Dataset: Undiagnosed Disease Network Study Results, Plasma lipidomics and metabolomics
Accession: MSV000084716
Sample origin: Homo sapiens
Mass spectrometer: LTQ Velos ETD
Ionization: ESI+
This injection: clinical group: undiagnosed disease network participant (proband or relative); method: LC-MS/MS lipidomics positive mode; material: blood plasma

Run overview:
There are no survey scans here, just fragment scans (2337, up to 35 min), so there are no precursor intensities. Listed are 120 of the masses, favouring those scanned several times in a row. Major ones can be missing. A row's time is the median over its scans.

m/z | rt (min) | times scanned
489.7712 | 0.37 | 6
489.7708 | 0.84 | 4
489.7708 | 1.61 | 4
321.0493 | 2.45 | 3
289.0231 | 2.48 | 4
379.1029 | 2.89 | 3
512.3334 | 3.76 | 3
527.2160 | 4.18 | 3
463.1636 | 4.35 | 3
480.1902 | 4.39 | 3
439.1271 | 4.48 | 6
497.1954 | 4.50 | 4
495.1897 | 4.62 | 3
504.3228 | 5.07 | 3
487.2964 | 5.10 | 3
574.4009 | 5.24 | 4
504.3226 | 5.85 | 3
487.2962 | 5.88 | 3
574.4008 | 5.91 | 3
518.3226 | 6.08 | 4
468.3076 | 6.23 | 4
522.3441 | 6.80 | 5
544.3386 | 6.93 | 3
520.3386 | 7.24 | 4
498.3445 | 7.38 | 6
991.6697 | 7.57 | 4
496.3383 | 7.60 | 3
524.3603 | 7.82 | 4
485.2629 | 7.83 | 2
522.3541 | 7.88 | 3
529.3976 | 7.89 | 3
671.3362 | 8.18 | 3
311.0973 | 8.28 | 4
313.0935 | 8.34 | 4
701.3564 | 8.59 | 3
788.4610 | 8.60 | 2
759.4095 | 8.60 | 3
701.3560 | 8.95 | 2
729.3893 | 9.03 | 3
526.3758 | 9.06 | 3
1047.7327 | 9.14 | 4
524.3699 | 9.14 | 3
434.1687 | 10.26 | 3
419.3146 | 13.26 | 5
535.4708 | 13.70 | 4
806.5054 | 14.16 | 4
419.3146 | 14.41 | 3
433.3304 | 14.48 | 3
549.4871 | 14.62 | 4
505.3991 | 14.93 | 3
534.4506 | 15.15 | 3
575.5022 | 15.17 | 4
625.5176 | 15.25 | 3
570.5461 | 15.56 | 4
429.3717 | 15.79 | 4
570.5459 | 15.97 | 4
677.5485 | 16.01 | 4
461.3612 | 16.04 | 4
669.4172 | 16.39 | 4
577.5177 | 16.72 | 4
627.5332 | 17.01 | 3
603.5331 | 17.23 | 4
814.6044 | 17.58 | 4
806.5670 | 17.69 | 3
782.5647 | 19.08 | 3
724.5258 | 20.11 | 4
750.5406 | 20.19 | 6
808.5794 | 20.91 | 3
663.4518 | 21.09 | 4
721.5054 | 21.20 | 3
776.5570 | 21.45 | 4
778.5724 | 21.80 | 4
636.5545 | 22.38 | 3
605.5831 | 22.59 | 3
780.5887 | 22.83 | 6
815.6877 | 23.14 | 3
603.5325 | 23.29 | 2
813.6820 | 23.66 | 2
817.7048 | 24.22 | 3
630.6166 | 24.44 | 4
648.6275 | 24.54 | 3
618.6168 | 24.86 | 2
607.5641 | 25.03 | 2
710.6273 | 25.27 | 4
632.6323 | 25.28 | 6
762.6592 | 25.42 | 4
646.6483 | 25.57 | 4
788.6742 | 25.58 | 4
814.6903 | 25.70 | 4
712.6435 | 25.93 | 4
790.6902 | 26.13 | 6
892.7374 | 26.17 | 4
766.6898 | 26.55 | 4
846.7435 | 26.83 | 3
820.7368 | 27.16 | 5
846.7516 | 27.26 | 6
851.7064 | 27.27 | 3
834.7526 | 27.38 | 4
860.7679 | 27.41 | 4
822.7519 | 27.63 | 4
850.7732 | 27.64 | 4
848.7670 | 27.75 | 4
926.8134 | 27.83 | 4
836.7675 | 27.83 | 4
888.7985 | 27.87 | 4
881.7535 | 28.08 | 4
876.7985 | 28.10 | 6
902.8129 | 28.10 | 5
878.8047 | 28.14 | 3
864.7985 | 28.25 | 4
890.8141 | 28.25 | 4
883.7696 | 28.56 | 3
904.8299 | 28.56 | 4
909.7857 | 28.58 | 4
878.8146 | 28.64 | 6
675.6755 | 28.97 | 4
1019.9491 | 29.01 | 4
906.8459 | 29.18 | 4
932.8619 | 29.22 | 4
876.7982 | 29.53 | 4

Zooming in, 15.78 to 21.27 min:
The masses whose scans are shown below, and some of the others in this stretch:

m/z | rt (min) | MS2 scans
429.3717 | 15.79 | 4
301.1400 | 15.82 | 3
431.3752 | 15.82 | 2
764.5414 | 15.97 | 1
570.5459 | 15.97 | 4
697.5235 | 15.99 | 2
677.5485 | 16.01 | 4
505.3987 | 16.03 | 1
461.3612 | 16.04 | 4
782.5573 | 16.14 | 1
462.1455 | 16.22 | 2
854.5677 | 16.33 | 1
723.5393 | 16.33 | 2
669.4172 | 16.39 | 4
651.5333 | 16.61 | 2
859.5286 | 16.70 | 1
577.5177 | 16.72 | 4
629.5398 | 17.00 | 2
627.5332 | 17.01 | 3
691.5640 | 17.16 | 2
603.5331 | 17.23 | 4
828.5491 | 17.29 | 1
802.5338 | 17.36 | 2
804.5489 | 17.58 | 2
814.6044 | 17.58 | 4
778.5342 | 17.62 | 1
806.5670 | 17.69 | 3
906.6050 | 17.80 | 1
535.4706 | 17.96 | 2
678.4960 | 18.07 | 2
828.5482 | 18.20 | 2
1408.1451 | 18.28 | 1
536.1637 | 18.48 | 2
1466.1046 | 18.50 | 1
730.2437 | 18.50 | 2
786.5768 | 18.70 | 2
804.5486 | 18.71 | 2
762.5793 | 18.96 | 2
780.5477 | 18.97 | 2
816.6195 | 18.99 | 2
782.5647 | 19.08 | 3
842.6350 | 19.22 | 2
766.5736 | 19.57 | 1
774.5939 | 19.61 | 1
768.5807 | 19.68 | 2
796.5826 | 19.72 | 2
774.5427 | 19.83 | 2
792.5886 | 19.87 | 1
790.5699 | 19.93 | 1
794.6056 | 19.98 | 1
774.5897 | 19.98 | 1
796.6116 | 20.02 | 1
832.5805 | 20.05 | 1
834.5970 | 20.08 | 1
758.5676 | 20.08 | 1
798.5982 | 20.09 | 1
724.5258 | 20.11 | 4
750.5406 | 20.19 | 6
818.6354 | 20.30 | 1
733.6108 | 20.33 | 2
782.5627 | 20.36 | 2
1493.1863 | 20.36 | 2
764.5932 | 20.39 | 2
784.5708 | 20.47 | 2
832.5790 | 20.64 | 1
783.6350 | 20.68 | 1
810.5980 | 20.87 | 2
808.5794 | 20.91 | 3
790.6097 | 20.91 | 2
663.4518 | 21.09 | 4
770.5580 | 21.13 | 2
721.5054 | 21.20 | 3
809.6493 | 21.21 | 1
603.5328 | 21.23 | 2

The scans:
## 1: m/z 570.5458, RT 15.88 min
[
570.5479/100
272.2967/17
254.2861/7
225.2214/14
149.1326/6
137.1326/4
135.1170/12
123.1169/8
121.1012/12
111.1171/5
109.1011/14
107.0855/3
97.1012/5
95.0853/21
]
By mass alone: 149.1326 C11H17+, 137.1326 C10H17+, 135.1170 C10H15+, 123.1169 C9H15+, 121.1012 C9H13+, 111.1171 C8H15+, 109.1011 C8H13+, 107.0855 C8H11+, 97.1012 C7H13+, 95.0853 C7H11+. No formula scored well. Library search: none.

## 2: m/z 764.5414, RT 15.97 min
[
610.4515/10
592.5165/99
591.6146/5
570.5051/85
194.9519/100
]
Tentative composition C40H79NO10P+. This scan alone may not settle the call.

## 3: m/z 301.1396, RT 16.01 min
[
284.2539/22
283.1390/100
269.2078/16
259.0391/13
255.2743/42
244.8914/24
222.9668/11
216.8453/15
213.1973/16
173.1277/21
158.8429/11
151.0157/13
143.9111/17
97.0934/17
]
Composition C16H22NaO4+; not identified further. This ion alone may not settle the call.

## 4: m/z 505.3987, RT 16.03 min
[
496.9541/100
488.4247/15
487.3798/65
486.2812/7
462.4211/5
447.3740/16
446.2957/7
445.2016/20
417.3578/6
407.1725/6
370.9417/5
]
Tentative composition C30H53N2O4+. This scan alone may not settle the call. Much of the strong signal is not assigned to this ion.

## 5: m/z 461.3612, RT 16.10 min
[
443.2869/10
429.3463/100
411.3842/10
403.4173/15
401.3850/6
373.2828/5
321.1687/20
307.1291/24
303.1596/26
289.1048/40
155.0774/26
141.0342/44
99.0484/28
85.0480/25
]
Tentative composition C29H49O4+. This scan alone may not settle the call. Much of the strong signal is not assigned to this ion.

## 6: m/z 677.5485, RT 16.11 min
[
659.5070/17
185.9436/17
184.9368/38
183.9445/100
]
Likely inorganic or metal-containing ion.

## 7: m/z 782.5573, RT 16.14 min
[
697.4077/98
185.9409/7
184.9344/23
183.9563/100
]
Tentatively the lipid PC 36:5 (C44H78NO8P, [M+H]+). What was isolated is the M+2 isotope of that ion.

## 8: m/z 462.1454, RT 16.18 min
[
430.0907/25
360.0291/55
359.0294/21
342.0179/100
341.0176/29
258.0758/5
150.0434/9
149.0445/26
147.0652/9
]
By mass alone: 149.0445 C5H9O5+, 147.0652 C6H11O4+. No formula scored well. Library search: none.

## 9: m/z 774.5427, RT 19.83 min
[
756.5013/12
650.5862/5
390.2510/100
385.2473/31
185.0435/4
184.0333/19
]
Composition C45H77NO7P+; not identified further. This scan alone may not settle the call.

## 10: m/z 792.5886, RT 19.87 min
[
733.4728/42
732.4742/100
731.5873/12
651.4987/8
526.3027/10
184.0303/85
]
Tentative composition C46H83NO7P+. Much of the strong signal is not assigned to this ion.

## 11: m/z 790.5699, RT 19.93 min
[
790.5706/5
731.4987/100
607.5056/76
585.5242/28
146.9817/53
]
Ion C44H82NNaO7P+, likely [M+Na]+ of C44H82NO7P; structure open. Class: Glycerophospholipids.
Peak assignments:
  790.5706 precursor
  731.4987 C41H73NaO7P+ loss of C3H9N
  585.5242 C39H69O3+
  146.9817 C2H5NaO4P+

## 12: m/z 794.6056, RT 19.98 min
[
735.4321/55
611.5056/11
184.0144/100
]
Ion C46H85NO7P+, likely [M+H]+ of C46H84NO7P; structure open. This scan alone may not settle the call.

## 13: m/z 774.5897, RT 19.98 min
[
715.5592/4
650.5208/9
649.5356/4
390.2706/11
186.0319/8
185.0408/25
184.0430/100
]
Tentative composition C43H83NO8P+. What was isolated is the M+2 isotope of that ion.

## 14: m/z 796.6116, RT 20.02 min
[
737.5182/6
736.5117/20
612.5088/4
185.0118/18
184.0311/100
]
Tentative composition C46H85NO7P+. What was isolated is the M+2 isotope of that ion.

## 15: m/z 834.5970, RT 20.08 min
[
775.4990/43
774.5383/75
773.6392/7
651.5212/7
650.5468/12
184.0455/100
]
Tentative composition C48H85NO8P+. This scan alone may not settle the call.

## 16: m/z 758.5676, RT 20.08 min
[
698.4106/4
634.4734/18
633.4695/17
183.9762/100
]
Tentative composition C42H81NO8P+. Class: Glycerophospholipids. This scan alone may not settle the call.

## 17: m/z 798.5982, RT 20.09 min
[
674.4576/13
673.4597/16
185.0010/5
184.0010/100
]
Tentative composition C45H85NO8P+.
Peak assignments:
  184.0010 C3H7NO6P+

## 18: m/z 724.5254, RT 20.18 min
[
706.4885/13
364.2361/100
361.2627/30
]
Tentative composition C41H75NO7P+. Class: Glycerophospholipids. This scan alone may not settle the call.

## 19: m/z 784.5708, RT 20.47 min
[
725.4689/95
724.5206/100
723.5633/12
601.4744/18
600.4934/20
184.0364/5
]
Tentative composition C42H82NNaO8P+. What was isolated is the M+2 isotope of that ion.

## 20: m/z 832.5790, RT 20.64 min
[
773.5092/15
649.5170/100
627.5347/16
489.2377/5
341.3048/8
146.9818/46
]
Tentatively the lipid PC 38:4 (C46H84NO8P, [M+Na]+).
Peak assignments:
  773.5092 C43H75NaO8P+ loss of C3H9N
  627.5347 C41H71O4+
  489.2377 C25H39NaO6P+
  341.3048 C21H41O3+
  146.9818 C2H5NaO4P+

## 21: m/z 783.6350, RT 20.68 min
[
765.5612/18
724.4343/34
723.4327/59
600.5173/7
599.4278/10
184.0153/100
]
Composition C45H88N2O6P+; not identified further. This scan alone may not settle the call. Much of the strong signal is not assigned to this ion.

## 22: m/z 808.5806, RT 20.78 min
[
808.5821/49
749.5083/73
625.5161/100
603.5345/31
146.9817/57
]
Tentative composition C44H84NNaO8P+. Class: Glycerophospholipids.
Peak assignments:
  808.5821 precursor
  749.5083 C41H75NaO8P+ loss of C3H9N
  603.5345 C39H71O4+
  146.9817 C2H5NaO4P+

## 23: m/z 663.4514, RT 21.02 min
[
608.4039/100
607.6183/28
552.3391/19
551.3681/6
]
Composition C42H64O4P+; not identified further. This scan alone may not settle the call.

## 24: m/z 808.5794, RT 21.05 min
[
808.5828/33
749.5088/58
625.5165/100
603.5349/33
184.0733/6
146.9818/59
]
Tentative composition C44H84NNaO8P+. Class: Glycerophospholipids.
Peak assignments:
  808.5828 precursor
  749.5088 C41H75NaO8P+ loss of C3H9N
  603.5349 C39H71O4+
  146.9818 C2H5NaO4P+

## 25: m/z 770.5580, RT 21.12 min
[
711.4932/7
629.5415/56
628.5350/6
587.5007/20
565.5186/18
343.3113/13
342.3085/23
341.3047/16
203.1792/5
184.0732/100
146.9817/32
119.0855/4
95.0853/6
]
Precursor loses C2H8NO4P to 629.5415. By mass alone: 95.0853 C7H11+. No formula scored well. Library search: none.

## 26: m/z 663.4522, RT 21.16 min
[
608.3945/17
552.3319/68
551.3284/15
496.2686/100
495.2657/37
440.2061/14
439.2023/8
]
[M+H]+ of C42H63O4P, probably Tris(2,4-di-tert-butylphenyl)phosphate, CC(C)(C)c1ccc(OP(=O)(Oc2ccc(C(C)(C)C)cc2C(C)(C)C)Oc2ccc(C(C)(C)C)cc2C(C)(C)C)c(C(C)(C)C)c1.

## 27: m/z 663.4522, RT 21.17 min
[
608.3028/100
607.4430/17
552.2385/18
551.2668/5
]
Composition C42H64O4P+; not identified further. This scan alone may not settle the call. Much of the strong signal is not assigned to this ion.

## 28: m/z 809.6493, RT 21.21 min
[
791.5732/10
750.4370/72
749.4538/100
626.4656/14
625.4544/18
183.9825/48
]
Tentative composition C47H90N2O6P+. This scan alone may not settle the call. Much of the strong signal is not assigned to this ion.

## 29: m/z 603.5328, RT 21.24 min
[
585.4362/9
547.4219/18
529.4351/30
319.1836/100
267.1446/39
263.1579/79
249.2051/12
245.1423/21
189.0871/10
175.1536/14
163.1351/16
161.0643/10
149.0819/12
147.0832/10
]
Tentative composition C39H71O4+. Much of the strong signal is not assigned to this ion.

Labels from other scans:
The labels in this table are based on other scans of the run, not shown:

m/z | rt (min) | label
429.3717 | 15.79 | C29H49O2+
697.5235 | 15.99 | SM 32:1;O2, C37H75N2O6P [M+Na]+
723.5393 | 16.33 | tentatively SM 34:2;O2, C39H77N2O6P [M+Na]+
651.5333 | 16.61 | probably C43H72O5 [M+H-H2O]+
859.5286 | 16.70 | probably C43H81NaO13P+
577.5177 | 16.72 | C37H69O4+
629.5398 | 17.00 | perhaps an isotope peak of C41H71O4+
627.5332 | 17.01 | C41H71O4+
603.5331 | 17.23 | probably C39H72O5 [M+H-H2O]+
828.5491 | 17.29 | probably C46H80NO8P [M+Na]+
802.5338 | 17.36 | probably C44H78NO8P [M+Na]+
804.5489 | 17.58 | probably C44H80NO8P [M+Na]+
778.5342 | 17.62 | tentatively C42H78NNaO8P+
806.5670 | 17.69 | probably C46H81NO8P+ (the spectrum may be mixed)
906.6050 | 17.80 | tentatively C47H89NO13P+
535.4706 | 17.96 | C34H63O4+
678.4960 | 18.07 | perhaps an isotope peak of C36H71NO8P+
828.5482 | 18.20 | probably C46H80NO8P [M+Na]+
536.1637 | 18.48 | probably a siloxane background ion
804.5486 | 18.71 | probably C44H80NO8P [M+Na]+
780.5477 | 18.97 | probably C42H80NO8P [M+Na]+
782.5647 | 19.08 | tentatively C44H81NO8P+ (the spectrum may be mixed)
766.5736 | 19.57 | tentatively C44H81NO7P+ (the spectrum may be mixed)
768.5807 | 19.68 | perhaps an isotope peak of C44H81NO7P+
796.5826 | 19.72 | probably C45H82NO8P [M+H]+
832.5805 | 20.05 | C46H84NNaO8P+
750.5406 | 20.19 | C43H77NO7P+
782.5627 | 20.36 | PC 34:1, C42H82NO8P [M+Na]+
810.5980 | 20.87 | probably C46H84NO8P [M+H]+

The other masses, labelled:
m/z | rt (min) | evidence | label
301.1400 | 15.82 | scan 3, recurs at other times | probably C16H22NaO4+ (perhaps background, or a peak's tail)
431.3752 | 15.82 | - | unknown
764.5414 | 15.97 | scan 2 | tentatively C40H79NO10P+
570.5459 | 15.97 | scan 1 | unknown
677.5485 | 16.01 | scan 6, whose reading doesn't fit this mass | unknown
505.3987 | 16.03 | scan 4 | tentatively C30H53N2O4+ (the spectrum may be mixed)
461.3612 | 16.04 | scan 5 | tentatively C29H49O4+ (the spectrum may be mixed)
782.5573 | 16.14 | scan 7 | perhaps an isotope peak of C44H79NO8P+
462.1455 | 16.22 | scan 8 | unknown
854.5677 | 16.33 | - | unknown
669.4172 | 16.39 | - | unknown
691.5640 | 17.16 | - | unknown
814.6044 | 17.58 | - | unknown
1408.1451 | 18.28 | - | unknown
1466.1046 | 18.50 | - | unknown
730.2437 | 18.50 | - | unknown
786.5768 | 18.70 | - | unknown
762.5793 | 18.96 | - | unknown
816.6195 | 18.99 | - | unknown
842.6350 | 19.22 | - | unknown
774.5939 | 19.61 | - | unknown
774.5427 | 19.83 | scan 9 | probably C45H77NO7P+
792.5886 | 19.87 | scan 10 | tentatively C46H83NO7P+ (the spectrum may be mixed)
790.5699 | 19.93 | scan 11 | probably C44H82NO7P [M+Na]+
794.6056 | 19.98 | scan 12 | probably C46H84NO7P [M+H]+
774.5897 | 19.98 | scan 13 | perhaps an isotope peak of C43H83NO8P+
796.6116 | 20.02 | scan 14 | perhaps an isotope peak of C46H85NO7P+
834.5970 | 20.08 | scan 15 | tentatively C48H85NO8P+
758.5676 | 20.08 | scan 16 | tentatively C42H81NO8P+
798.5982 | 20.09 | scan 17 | tentatively C45H85NO8P+
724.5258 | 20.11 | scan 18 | tentatively C41H75NO7P+
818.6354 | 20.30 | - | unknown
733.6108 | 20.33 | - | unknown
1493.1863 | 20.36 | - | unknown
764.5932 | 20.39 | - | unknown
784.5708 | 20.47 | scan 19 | perhaps an isotope peak of C42H82NNaO8P+
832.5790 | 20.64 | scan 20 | tentatively PC 38:4, C46H84NO8P [M+Na]+
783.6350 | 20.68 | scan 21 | probably C45H88N2O6P+ (the spectrum may be mixed)
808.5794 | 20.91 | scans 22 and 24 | tentatively C44H84NNaO8P+
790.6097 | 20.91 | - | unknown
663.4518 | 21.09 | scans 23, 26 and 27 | likely Tris(2,4-di-tert-butylphenyl)phosphate, C42H63O4P [M+H]+, usually a lab contaminant
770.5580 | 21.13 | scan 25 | unknown
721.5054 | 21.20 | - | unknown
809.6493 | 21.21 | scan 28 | tentatively C47H90N2O6P+ (the spectrum may be mixed)
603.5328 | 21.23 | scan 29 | tentatively C39H71O4+ (the spectrum may be mixed)